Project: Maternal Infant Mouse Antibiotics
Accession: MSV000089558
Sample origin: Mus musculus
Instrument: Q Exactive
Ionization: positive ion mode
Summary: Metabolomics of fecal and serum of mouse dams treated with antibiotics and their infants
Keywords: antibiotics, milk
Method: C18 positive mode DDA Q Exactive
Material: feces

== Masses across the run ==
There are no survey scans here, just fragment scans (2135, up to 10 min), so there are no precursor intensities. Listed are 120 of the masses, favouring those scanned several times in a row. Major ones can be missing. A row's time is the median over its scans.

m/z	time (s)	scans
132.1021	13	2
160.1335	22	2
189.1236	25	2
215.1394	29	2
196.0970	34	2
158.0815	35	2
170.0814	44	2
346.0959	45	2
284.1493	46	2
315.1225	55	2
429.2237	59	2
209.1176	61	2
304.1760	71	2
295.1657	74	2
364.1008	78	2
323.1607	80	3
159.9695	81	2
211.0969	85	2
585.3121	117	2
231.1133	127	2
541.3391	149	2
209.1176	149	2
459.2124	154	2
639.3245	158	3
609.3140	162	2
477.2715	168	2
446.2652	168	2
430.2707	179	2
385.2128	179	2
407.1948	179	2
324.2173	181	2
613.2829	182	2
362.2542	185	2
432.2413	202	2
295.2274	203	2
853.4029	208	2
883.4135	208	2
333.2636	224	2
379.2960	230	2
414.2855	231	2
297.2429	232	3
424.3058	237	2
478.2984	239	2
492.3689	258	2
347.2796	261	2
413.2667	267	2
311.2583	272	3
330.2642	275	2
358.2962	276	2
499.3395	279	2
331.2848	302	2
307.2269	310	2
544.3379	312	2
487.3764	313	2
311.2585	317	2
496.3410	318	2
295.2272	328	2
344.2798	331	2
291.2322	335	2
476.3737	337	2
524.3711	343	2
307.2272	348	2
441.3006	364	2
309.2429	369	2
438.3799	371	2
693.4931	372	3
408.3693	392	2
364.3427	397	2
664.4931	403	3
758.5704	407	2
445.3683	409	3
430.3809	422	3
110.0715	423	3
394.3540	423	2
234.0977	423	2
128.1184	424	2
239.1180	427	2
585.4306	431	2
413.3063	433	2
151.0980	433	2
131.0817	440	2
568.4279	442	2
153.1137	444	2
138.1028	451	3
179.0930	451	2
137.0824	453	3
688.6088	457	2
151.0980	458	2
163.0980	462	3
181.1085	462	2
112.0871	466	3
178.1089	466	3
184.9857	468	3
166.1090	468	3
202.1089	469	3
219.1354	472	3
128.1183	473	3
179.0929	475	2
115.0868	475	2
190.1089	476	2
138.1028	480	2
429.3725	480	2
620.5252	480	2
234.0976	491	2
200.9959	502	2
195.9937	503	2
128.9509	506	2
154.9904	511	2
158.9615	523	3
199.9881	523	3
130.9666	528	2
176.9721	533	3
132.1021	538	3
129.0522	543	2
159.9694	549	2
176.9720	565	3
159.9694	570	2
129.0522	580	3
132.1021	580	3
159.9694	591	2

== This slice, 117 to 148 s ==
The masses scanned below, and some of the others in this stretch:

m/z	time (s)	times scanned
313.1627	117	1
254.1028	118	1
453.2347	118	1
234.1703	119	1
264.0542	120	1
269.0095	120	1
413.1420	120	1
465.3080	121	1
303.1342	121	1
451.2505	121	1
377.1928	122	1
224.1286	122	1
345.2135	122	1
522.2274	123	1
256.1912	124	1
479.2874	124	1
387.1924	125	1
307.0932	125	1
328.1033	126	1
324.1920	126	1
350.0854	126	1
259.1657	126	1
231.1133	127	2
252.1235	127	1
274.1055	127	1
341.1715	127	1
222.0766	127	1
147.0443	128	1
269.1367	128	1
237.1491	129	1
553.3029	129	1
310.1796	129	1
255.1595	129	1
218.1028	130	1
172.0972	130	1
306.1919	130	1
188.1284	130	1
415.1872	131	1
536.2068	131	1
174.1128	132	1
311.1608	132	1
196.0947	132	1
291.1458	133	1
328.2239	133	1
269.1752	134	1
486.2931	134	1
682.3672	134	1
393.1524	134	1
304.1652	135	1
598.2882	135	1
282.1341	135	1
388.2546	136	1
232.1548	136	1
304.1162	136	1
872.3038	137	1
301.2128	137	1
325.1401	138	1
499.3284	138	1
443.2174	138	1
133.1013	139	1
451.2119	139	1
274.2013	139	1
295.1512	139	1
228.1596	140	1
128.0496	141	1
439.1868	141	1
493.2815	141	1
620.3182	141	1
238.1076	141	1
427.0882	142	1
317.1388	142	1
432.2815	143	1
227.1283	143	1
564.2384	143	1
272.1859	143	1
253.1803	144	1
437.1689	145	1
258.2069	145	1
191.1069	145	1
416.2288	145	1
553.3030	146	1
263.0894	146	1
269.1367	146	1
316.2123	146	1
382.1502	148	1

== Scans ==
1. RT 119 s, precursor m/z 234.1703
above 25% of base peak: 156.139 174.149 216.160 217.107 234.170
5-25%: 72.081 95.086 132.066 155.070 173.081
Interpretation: Composition C11H24NO4+; not identified further.
Peak formulas, by exact mass:
  234.170 C11H24NO4+ precursor
  216.160 C11H22NO3+ (loss of H2O)
  174.149 C9H20NO2+ (loss of C2H4O2)
  156.139 C9H18NO+ (loss of C2H6O3)
  132.066 C5H10NO3+ (loss of C6H14O)
  95.086 C7H11+
  72.081 C4H10N+ (loss of C7H14O4)

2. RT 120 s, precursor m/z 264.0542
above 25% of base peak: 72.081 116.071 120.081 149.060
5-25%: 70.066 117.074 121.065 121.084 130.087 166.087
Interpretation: Composition C9H14NO6S+; not identified further. Another ion of the same compound would help confirm this.
Peak formulas, by exact mass:
  166.087 C9H12NO2+ (loss of H2O4S)
  121.065 C8H9O+ (loss of CH5NO5S)

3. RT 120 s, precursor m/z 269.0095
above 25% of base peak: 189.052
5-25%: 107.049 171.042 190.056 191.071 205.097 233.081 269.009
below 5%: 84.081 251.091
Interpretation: C9H10NaO6S+; most likely C9H10O6S as [M+Na]+. No structure assigned.
Peak formulas, by exact mass:
  269.009 C9H10NaO6S+ precursor
  189.052 C9H10NaO3+ (loss of SO3)
  171.042 C9H8NaO2+ (loss of H2O4S)
  107.049 C7H7O+ (loss of C2H3NaO5S)

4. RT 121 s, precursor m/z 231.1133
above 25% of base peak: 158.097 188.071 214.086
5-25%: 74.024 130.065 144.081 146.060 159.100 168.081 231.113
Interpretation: [M+H]+ of Tetrahydroharman-3-carboxylic acid (C13H14N2O2); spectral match. CC1NC(C(=O)O)Cc2c1[nH]c1ccccc21. Class: Alkaloids and derivatives / Harmala alkaloids.
Peak formulas, by exact mass:
  231.113 C13H15N2O2+ precursor
  214.086 C13H12NO2+ (loss of NH3)
  188.071 C11H10NO2+ (loss of C2H5N)
  168.081 C12H10N+ (loss of CH5NO2)
  158.097 C11H12N+ (loss of C2H3NO2)
  146.060 C9H8NO+ (loss of C4H7NO)
  144.081 C10H10N+ (loss of C3H5NO2)
  130.065 C9H8N+ indolylmethyl (quinolinium)
  74.024 C2H4NO2+ (loss of C11H11N)

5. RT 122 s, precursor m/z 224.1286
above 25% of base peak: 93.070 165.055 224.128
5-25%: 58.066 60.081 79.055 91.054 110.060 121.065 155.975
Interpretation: Composition C12H18NO3+; not identified further.
Peak formulas, by exact mass:
  224.128 C12H18NO3+ precursor
  165.055 C9H9O3+ (loss of C3H9N)
  121.065 C8H9O+ (loss of C4H9NO2)
  110.060 C6H8NO+ (loss of C6H10O2)
  93.070 C7H9+ (loss of C5H9NO3)
  91.054 C7H7+ (loss of C5H11NO3)
  79.055 C6H7+ (loss of C6H11NO3)
  60.081 C3H10N+ (loss of C9H8O3)
  58.066 C3H8N+ (loss of C9H10O3)

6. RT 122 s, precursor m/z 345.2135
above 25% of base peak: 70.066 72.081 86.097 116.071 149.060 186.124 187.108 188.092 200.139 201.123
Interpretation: C15H29N4O5+; most likely C15H28N4O5 as [M+H]+. No structure assigned.
Peak formulas, by exact mass:
  201.123 C9H17N2O3+ (loss of C6H12N2O2)
  200.139 C9H18N3O2+ (loss of C6H11NO3)
  188.092 C8H14NO4+ (loss of C7H15N3O)
  187.108 C8H15N2O3+ (loss of C7H14N2O2)
  186.124 C8H16N3O2+ (loss of C7H13NO3)
  149.060 C9H9O2+
  116.071 C5H10NO2+
  86.097 C5H12N+
  72.081 C4H10N+
  70.066 C4H8N+

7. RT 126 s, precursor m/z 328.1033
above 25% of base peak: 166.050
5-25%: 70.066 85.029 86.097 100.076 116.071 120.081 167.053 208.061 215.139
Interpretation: C14H18NO8+; most likely C14H17NO8 as [M+H]+. No structure assigned.
Peak formulas, by exact mass:
  208.061 C10H10NO4+ (loss of C4H8O4)
  166.050 C8H8NO3+ (loss of C6H10O5)
  120.081 C8H10N+
  116.071 C5H10NO2+
  100.076 C5H10NO+
  86.097 C5H12N+
  85.029 C4H5O2+
  70.066 C4H8N+

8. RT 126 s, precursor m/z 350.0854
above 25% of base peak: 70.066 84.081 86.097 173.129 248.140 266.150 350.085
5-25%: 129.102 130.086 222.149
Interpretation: Appears at about the same time as scan 7, and together they fit one molecule, C14H17NO8, as [M+H]+ there and [M+Na]+ here. That would make the ion C14H17NNaO8+.

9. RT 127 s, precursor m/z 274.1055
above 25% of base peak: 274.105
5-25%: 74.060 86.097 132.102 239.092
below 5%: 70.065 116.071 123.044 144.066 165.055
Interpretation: C13H17NNaO4+; most likely C13H17NO4 as [M+Na]+. No structure assigned. Likely class: Carboxylic acids and derivatives. Another ion of the same compound would help confirm this.
Peak formulas, by exact mass:
  274.105 C13H17NNaO4+ precursor
  165.055 C9H9O3+ (loss of C4H8NNaO)
  144.066 C6H10NO3+ (loss of C7H7NaO)
  132.102 C6H14NO2+ (loss of C7H3NaO2)
  123.044 C7H7O2+ (loss of C6H10NNaO2)
  116.071 C5H10NO2+ (loss of C8H7NaO2)
  86.097 C5H12N+ (loss of C8H5NaO4)
  74.060 C3H8NO+
  70.065 C4H8N+

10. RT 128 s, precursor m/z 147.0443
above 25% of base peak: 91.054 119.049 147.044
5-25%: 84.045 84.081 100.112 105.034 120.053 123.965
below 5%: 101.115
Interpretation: Composition C9H7O2+; not identified further. Possibly formed in the source.
Peak formulas, by exact mass:
  147.044 C9H7O2+ precursor
  119.049 C8H7O+ (loss of CO)
  105.034 C7H5O+ (loss of C2H2O)
  91.054 C7H7+ (loss of C2O2)

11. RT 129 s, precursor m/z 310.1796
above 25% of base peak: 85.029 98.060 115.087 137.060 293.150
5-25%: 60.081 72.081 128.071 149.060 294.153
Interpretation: Formula C12H27N3O4S ([M+H]+), rings plus double bonds: 1. No structure assigned.
Peak formulas, by exact mass:
  149.060 C9H9O2+
  137.060 C8H9O2+
  128.071 C6H10NO2+
  115.087 C5H11N2O+ (loss of C7H17NO3S)
  98.060 C5H8NO+
  85.029 C4H5O2+
  72.081 C4H10N+
  60.081 C3H10N+

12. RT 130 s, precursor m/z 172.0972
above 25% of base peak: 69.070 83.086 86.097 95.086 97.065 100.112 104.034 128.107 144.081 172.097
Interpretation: Composition C8H14NO3+; not identified further. Possibly formed in the source.
Peak formulas, by exact mass:
  172.097 C8H14NO3+ precursor
  128.107 C7H14NO+ (loss of CO2)
  104.034 C3H6NO3+ (loss of C5H8)
  100.112 C6H14N+ (loss of C2O3)
  97.065 C6H9O+ (loss of C2H5NO2)
  95.086 C7H11+ (loss of CH3NO3)
  86.097 C5H12N+ (loss of C3H2O3)
  83.086 C6H11+ (loss of C2H3NO3)
  69.070 C5H9+ (loss of C3H5NO3)

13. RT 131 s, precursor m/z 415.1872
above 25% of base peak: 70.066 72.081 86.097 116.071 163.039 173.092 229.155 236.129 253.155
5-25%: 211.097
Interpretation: Formula candidates: C22H27N2O6+, score 0.77. Top candidate: [M+H]+ of C22H26N2O6. If C22H27N2O6+: assigned ions: 253.155 C13H21N2O3+, 236.129 C13H18NO3+, 229.155 C11H21N2O3+, 211.097 C11H15O4+, 173.092 C7H13N2O3+, 163.039 C9H7O3+, 116.071 C5H10NO2+, 86.097 C5H12N+, 72.081 C4H10N+, 70.066 C4H8N+. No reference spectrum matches.

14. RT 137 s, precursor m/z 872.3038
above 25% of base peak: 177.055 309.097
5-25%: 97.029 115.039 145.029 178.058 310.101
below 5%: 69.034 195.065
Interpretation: C35H54NO24+; most likely C35H50O24 as [M+NH4]+. No structure assigned. Likely class: Cinnamic acids and derivatives.
Peak formulas, by exact mass:
  309.097 C15H17O7+
  177.055 C10H9O3+
  145.029 C9H5O2+
  115.039 C5H7O3+
  97.029 C5H5O2+
  69.034 C4H5O+

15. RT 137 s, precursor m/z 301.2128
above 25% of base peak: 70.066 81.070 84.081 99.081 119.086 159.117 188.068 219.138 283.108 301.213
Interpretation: C15H29N2O4+; most likely C15H28N2O4 as [M+H]+. No structure assigned. Likely class: Carboxylic acids and derivatives. This scan alone may not settle the call.
Peak formulas, by exact mass:
  301.213 C15H29N2O4+ precursor
  219.138 C14H19O2+
  159.117 C12H15+
  119.086 C9H11+
  99.081 C6H11O+
  84.081 C5H10N+
  81.070 C6H9+
  70.066 C4H8N+
Candidates for C15H28N2O4 [M+H]+, with the chance of each:
  CCCCCCC(=O)NCCCCC(NC(C)=O)C(=O)O (in silico) (0.13)
  CC(=O)CCCCCNCCCCC(NC(C)=O)C(=O)O (in silico) (0.03)
  something else (0.84)

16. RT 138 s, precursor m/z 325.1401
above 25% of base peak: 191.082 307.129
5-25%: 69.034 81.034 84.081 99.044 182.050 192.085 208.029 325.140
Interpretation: [M+H]+ of C15H20N2O6, probably Quinoxalinedione + 2Methyl +, Cc1cc2[nH]c(=O)c(=O)n(CC(O)C(O)C(O)CO)c2cc1C. Likely class: Diazanaphthalenes.
Peak formulas, by exact mass:
  325.140 C15H21N2O6+ precursor
  307.129 C15H19N2O5+ (loss of H2O)
  191.082 C10H11N2O2+ from *n1c(=O)c(=O)[nH]c2cc(C)c(C)cc21
  99.044 C5H7O2+
  84.081 C5H10N+
  81.034 C5H5O+
  69.034 C4H5O+
Candidates for C15H20N2O6 [M+H]+, with the chance of each:
  Quinoxalinedione + 2Methyl +, Cc1cc2[nH]c(=O)c(=O)n(CC(O)C(O)C(O)CO)c2cc1C (0.80)
  something else (0.20)

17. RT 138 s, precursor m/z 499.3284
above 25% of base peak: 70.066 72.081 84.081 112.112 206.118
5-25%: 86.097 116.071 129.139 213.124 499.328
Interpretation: Tentative composition C28H43N4O4+.
Peak formulas, by exact mass:
  499.328 C28H43N4O4+ precursor
  213.124 C10H17N2O3+
  206.118 C12H16NO2+
  129.139 C7H17N2+
  116.071 C5H10NO2+
  112.112 C7H14N+
  86.097 C5H12N+
  84.081 C5H10N+
  72.081 C4H10N+
  70.066 C4H8N+
Candidates for C28H42N4O4 [M+H]+, with the chance of each:
  O=C(CCc1ccccc1O)NCCCNCCCCNCCCNC(=O)CCc1ccccc1O (0.11)
  NCCCN(CCCCN(CCCN)C(=O)CCc1ccc(O)cc1)C(=O)CCc1ccc(O)cc1 (in silico) (0.05)
  NCCCNCCCCN(CCCNC(=O)CCc1ccc(O)cc1)C(=O)CCc1ccc(O)cc1 (in silico) (0.03)
  something else (0.81)

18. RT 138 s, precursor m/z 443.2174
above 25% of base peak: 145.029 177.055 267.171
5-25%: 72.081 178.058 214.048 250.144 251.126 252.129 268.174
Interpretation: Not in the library, but it fragments like Diferuloyl putrescine (COc1cc(C=CC(=O)NCCCCNC(=O)C=Cc2ccc(O)c(OC)c2)ccc1O) offset by +2.0157 = +H2. Likely C24H30N2O6, observed as [M+H]+. The link is tentative.
Peak formulas, by exact mass:
  267.171 C14H23N2O3+ (loss of C10H8O3)
  250.144 C14H20NO3+ (loss of C10H11NO3)
  177.055 C10H9O3+
  145.029 C9H5O2+

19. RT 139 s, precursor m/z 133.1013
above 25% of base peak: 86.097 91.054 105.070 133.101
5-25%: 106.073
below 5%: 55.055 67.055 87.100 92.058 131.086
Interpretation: Precursor loses C2H4 to 105.070, C3H6 to 91.054. By mass alone: 131.086 C10H11+, 105.070 C8H9+, 91.054 C7H7+. Possible markers: 91.054 (benzyl or tropylium). Formula: undetermined. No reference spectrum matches.

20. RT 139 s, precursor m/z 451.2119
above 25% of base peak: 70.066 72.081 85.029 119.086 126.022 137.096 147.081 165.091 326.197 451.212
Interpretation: Formula candidates: C19H35N2O8S+, score 0.56. Top candidate: [M+H]+ of C19H34N2O8S. If C19H35N2O8S+: fragments: 326.197 C17H28NO5+, 165.091 C10H13O2+, 147.081 C10H11O+, 137.096 C9H13O+, 126.022 C2H8NO3S+, 119.086 C9H11+, 85.029 C4H5O2+, 72.081 C4H10N+, 70.066 C4H8N+. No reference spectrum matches.

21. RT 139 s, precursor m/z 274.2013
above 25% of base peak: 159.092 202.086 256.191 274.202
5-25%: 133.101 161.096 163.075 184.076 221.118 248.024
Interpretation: Tentative composition C14H28NO4+. This scan alone may not settle the call.
Peak formulas, by exact mass:
  274.202 C14H28NO4+ precursor
  256.191 C14H26NO3+ (loss of H2O)
  161.096 C11H13O+
  133.101 C10H13+

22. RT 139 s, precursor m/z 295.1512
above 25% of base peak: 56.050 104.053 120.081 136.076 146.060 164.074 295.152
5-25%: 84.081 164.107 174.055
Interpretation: By mass alone: 164.107 C10H14NO+, 136.076 C8H10NO+, 120.081 C8H10N+, 84.081 C5H10N+. Possible markers: 136.076 (tyrosine immonium), 120.081 (phenylalanine immonium), 84.081 (lysine or pipecolate immonium). Formula: undetermined. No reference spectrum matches.

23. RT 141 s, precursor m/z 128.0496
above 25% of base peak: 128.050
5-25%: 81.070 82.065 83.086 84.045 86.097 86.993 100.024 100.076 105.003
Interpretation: Tentative composition C9H6N+. Another ion of the same compound would help confirm this.

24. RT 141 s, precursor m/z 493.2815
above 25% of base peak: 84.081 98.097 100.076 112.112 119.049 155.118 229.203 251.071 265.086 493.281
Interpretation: [M+H]+ of C28H36N4O4; a weak lead is O=C1C2c3cc(ccc3OC2c2ccc(O)cc2)C2CC(O)=NCCCN1CCCCNCCCN2 or something close to it.
Peak formulas, by exact mass:
  493.281 C28H37N4O4+ precursor
  265.086 C17H13O3+
  251.071 C16H11O3+
  229.203 C11H25N4O+
  155.118 C8H15N2O+
  119.049 C8H7O+
  112.112 C7H14N+
  100.076 C5H10NO+
  98.097 C6H12N+
  84.081 C5H10N+
Candidates for C28H36N4O4 [M+H]+, with the chance of each:
  O=C1C2c3cc(ccc3OC2c2ccc(O)cc2)C2CC(O)=NCCCN1CCCCNCCCN2 (0.35)
  O=C1CC2NCCCNCCCCN(CCCN1)C(=O)C=Cc1ccc(O)c(c1)Oc1ccc2cc1 (0.12)
  O=C1CC2NCCCNCCCCN(CCCN1)C(=O)C1c3c(cccc32)OC1c1ccc(O)cc1 (0.11)
  O=C1CC2NCCCCNCCCN(CCCN1)C(=O)C1c3cc2ccc3OC1c1ccc(O)cc1 (0.06)
  something else (0.36)

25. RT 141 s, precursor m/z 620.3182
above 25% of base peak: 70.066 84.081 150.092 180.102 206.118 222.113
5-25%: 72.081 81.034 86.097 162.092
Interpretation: By mass alone: 150.092 C9H12NO+, 86.097 C5H12N+, 84.081 C5H10N+, 81.034 C5H5O+, 72.081 C4H10N+, 70.066 C4H8N+. Possible markers: 84.081 (lysine or pipecolate immonium), 70.066 (proline immonium). Formula candidates: C31H46N3O10+, score 0.45. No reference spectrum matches.

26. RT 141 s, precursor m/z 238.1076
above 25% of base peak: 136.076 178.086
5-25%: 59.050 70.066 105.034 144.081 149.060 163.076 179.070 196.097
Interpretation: [M+H]+ of C12H15NO4; a weak lead is methyl (2S)-2-acetamido-3-(4-hydroxyphenyl)propanoate, COC(=O)C(Cc1ccc(O)cc1)NC(C)=O or something close to it. Likely class: Carboxylic acids and derivatives.
Peak formulas, by exact mass:
  196.097 C10H14NO3+ (loss of C2H2O)
  179.070 C10H11O3+ (loss of C2H5NO)
  178.086 C10H12NO2+ (loss of C2H4O2)
  163.076 C10H11O2+ (loss of C2H5NO2)
  149.060 C9H9O2+ (loss of C3H7NO2)
  144.081 C10H10N+ (loss of C2H6O4)
  136.076 C8H10NO+ (loss of C4H6O3)
  105.034 C7H5O+ (loss of C5H11NO3)
  70.066 C4H8N+ (loss of C8H8O4)
  59.050 C3H7O+ (loss of C9H9NO3)
Candidates for C12H15NO4 [M+H]+, with the chance of each:
  methyl (2S)-2-acetamido-3-(4-hydroxyphenyl)propanoate, COC(=O)C(Cc1ccc(O)cc1)NC(C)=O (0.41)
  3-(4-hydroxyphenyl)-2-(propanoylamino)propanoic acid, CCC(=O)NC(Cc1ccc(O)cc1)C(=O)O (0.04)
  something else (0.55)

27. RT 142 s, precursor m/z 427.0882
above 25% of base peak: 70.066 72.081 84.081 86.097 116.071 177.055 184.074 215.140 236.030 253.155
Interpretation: By mass alone: 116.071 C5H10NO2+, 86.097 C5H12N+, 84.081 C5H10N+, 72.081 C4H10N+, 70.066 C4H8N+. Possible markers: 84.081 (lysine or pipecolate immonium), 70.066 (proline immonium). Formula candidates: C22H20ClN2O3S+, score 0.13. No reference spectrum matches.

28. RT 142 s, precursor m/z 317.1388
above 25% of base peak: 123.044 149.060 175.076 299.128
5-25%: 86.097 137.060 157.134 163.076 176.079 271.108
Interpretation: Precursor loses H2O to 299.128. By mass alone: 157.134 C8H17N2O+, 137.060 C8H9O2+, 123.044 C7H7O2+, 86.097 C5H12N+. Possible markers: 86.097 (leucine or isoleucine immonium). Formula: undetermined. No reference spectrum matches.

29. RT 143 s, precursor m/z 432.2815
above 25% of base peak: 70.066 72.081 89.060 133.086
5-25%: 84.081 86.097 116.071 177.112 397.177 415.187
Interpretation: Composition C18H42NO10+; not identified further. Likely class: Organooxygen compounds.
Peak formulas, by exact mass:
  177.112 C8H17O4+
  133.086 C6H13O3+
  89.060 C4H9O2+

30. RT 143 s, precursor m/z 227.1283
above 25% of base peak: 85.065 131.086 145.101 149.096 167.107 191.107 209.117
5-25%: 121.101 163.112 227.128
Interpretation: C12H18O4, [M+H]+: 12-hydroxyjasmonic acid or an isomer (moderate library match). O=C(O)CC1CCC(=O)C1CC=CCCO. Belongs to Lipids and lipid-like molecules / Fatty Acyls.
Peak formulas, by exact mass:
  227.128 C12H19O4+ precursor
  209.117 C12H17O3+ (loss of H2O)
  191.107 C12H15O2+ (loss of 2 H2O)
  167.107 C10H15O2+ (loss of C2H4O2)
  163.112 C11H15O+ (loss of CH2O2 + H2O)
  149.096 C10H13O+ (loss of C2H6O3)
  145.101 C11H13+
  131.086 C10H11+
  85.065 C5H9O+ (loss of C7H10O3)

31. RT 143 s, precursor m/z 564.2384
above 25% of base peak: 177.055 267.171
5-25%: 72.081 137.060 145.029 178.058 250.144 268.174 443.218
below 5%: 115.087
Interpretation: By mass alone: 137.060 C8H9O2+, 72.081 C4H10N+. Formula candidates: C27H38N3O8S+, score 0.41. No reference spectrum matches.

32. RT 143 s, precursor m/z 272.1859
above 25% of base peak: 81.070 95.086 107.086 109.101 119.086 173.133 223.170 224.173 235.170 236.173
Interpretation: Composition C14H26NO4+; not identified further. This scan alone may not settle the call.
Peak formulas, by exact mass:
  173.133 C13H17+
  119.086 C9H11+
  109.101 C8H13+ (loss of C6H13NO4)
  107.086 C8H11+ (loss of C6H15NO4)
  95.086 C7H11+ (loss of C7H15NO4)
  81.070 C6H9+ (loss of C8H17NO4)

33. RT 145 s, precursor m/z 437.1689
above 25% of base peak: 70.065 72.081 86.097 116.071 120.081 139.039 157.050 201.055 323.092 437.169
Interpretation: By mass alone: 157.050 C7H9O4+, 139.039 C7H7O3+, 120.081 C8H10N+, 116.071 C5H10NO2+, 86.097 C5H12N+, 72.081 C4H10N+, 70.065 C4H8N+. Possible markers: 120.081 (phenylalanine immonium), 86.097 (leucine or isoleucine immonium), 70.065 (proline immonium). Formula: undetermined. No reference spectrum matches.

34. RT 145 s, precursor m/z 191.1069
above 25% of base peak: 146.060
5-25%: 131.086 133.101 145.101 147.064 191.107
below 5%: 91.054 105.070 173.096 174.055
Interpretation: Appears at about the same time as scan 30, and together they fit one molecule, C12H18O4, as [M+H]+ there and [M+H-2H2O]+ here. That would make the ion C12H15O2+.

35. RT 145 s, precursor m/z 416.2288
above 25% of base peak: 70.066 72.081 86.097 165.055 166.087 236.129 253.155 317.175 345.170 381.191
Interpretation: Tentative composition C20H34NO8+. This scan alone may not settle the call.
Peak formulas, by exact mass:
  381.191 C20H29O7+ (loss of H2O + NH3)
  345.170 C20H25O5+
  317.175 C19H25O4+
  236.129 C13H18NO3+ (loss of C7H16O5)
  166.087 C9H12NO2+
  165.055 C9H9O3+

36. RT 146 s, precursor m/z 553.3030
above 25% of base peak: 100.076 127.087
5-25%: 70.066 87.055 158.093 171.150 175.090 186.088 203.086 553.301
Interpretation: Tentative composition C30H41N4O6+.
Peak formulas, by exact mass:
  553.301 C30H41N4O6+ precursor
  203.086 C16H11+
  186.088 C7H12N3O3+
  171.150 C9H19N2O+
  158.093 C6H12N3O2+
  127.087 C6H11N2O+
  100.076 C5H10NO+
  87.055 C3H7N2O+
  70.066 C4H8N+

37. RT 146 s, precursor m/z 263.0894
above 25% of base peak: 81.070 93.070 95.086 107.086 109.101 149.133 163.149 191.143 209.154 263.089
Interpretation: C12H16NaO5+; most likely C12H16O5 as [M+Na]+. No structure assigned. Another ion of the same compound would help confirm this.
Peak formulas, by exact mass:
  263.089 C12H16NaO5+ precursor
  109.101 C8H13+ (loss of C4H3NaO5)
  107.086 C8H11+ (loss of C4H5NaO5)
  95.086 C7H11+ (loss of C5H5NaO5)
  93.070 C7H9+ (loss of C5H7NaO5)
  81.070 C6H9+ (loss of C6H7NaO5)

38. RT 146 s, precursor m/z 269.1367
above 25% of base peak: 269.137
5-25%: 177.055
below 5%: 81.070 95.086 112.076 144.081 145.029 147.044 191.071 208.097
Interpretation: By mass alone: 144.081 C10H10N+, 112.076 C6H10NO+, 95.086 C7H11+, 81.070 C6H9+. Formula: undetermined. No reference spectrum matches.

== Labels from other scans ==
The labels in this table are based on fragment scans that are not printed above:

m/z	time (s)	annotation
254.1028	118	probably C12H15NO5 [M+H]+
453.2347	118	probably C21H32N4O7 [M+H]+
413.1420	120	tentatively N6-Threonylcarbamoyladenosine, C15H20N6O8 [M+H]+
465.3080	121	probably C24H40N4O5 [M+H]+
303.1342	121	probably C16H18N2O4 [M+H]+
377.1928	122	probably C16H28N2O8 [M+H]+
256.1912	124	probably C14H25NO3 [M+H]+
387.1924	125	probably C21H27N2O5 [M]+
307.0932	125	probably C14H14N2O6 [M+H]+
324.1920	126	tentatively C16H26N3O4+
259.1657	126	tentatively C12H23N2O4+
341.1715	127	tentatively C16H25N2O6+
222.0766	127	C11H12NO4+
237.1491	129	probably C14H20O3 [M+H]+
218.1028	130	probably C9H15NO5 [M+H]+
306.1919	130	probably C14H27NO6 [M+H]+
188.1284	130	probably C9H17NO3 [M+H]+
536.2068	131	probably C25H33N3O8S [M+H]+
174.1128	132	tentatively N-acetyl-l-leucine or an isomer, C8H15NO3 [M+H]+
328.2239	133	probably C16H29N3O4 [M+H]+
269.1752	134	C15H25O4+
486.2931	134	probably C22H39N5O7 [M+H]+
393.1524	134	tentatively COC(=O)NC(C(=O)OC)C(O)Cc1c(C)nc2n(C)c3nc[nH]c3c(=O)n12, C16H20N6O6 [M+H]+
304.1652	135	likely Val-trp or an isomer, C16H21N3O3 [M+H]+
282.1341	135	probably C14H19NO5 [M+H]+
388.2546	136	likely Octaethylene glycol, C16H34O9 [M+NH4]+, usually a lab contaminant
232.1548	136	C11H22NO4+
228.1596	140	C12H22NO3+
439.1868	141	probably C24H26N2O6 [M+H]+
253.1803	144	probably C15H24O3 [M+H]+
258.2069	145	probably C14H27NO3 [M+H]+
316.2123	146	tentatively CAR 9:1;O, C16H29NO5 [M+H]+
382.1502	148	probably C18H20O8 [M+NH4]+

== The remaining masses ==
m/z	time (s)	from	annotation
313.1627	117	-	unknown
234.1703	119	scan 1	C11H24NO4+
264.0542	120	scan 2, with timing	probably [M+NH4]+ of the molecule that gives 269.0095 (C9H10O6S)
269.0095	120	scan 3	probably C9H10O6S [M+Na]+
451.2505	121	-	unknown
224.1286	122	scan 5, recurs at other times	C12H18NO3+ (perhaps background, or a peak's tail)
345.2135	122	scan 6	probably C15H28N4O5 [M+H]+
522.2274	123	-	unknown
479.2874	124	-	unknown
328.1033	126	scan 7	probably C14H17NO8 [M+H]+
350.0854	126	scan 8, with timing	probably [M+Na]+ of the molecule that gives 328.1033 (C14H17NO8)
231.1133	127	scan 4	putatively Tetrahydroharman-3-carboxylic acid, C13H14N2O2 [M+H]+
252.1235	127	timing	probably [M+H]+ of the molecule that gives 274.1055 (C13H17NO4)
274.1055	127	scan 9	probably C13H17NO4 [M+Na]+
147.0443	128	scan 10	C9H7O2+
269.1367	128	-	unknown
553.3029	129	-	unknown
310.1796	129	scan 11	probably C12H27N3O4S [M+H]+
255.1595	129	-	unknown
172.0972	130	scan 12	C8H14NO3+
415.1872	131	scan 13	unknown
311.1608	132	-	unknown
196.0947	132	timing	probably [M+Na]+ of the molecule that gives 174.1128 (tentatively N-acetyl-l-leucine or an isomer)
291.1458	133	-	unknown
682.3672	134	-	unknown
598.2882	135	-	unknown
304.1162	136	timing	probably [M+Na]+ of the molecule that gives 282.1341 (C14H19NO5)
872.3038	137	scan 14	probably C35H50O24 [M+NH4]+
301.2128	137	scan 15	probably C15H28N2O4 [M+H]+
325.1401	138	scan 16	likely Quinoxalinedione + 2Methyl +, C15H20N2O6 [M+H]+
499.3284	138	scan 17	tentatively C28H43N4O4+
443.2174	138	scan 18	probably C24H30N2O6 [M+H]+
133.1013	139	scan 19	unknown
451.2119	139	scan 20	unknown
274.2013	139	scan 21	tentatively C14H28NO4+
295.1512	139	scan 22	unknown
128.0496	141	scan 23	tentatively C9H6N+
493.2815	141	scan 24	tentatively O=C1C2c3cc(ccc3OC2c2ccc(O)cc2)C2CC(O)=NCCCN1CCCCNCCCN2 or an isomer, C28H36N4O4 [M+H]+
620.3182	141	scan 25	unknown
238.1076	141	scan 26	tentatively methyl (2S)-2-acetamido-3-(4-hydroxyphenyl)propanoate or an isomer, C12H15NO4 [M+H]+
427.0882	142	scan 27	unknown
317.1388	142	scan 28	unknown
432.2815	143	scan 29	C18H42NO10+
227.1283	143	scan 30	tentatively 12-hydroxyjasmonic acid or an isomer, C12H18O4 [M+H]+
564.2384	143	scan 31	unknown
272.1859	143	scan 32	probably C14H26NO4+
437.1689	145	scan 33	unknown
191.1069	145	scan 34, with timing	probably [M+H-2H2O]+ of the molecule that gives 227.1283 (tentatively 12-hydroxyjasmonic acid or an isomer)
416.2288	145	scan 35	tentatively C20H34NO8+
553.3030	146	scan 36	tentatively C30H41N4O6+
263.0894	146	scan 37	probably C12H16O5 [M+Na]+
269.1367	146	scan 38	unknown

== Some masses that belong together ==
- At 120 s, 2 masses probably come from one molecule, C9H10O6S: 269.0095 [M+Na]+ and 264.0542 [M+NH4]+.
- At 126 s, 2 masses probably come from one molecule, C14H17NO8: 328.1033 [M+H]+ and 350.0854 [M+Na]+.
- At 127 s, 2 masses probably come from one molecule, C13H17NO4: 274.1055 [M+Na]+ and 252.1235 [M+H]+.
- At 132 s, 2 masses probably come from one molecule, tentatively N-acetyl-l-leucine or an isomer (C8H15NO3): 174.1128 [M+H]+ and 196.0947 [M+Na]+.
- At 135 s, 2 masses probably come from one molecule, C14H19NO5: 282.1341 [M+H]+ and 304.1162 [M+Na]+.
- At 143 s, 2 masses probably come from one molecule, tentatively 12-hydroxyjasmonic acid or an isomer (C12H18O4): 227.1283 [M+H]+ and 191.1069 [M+H-2H2O]+.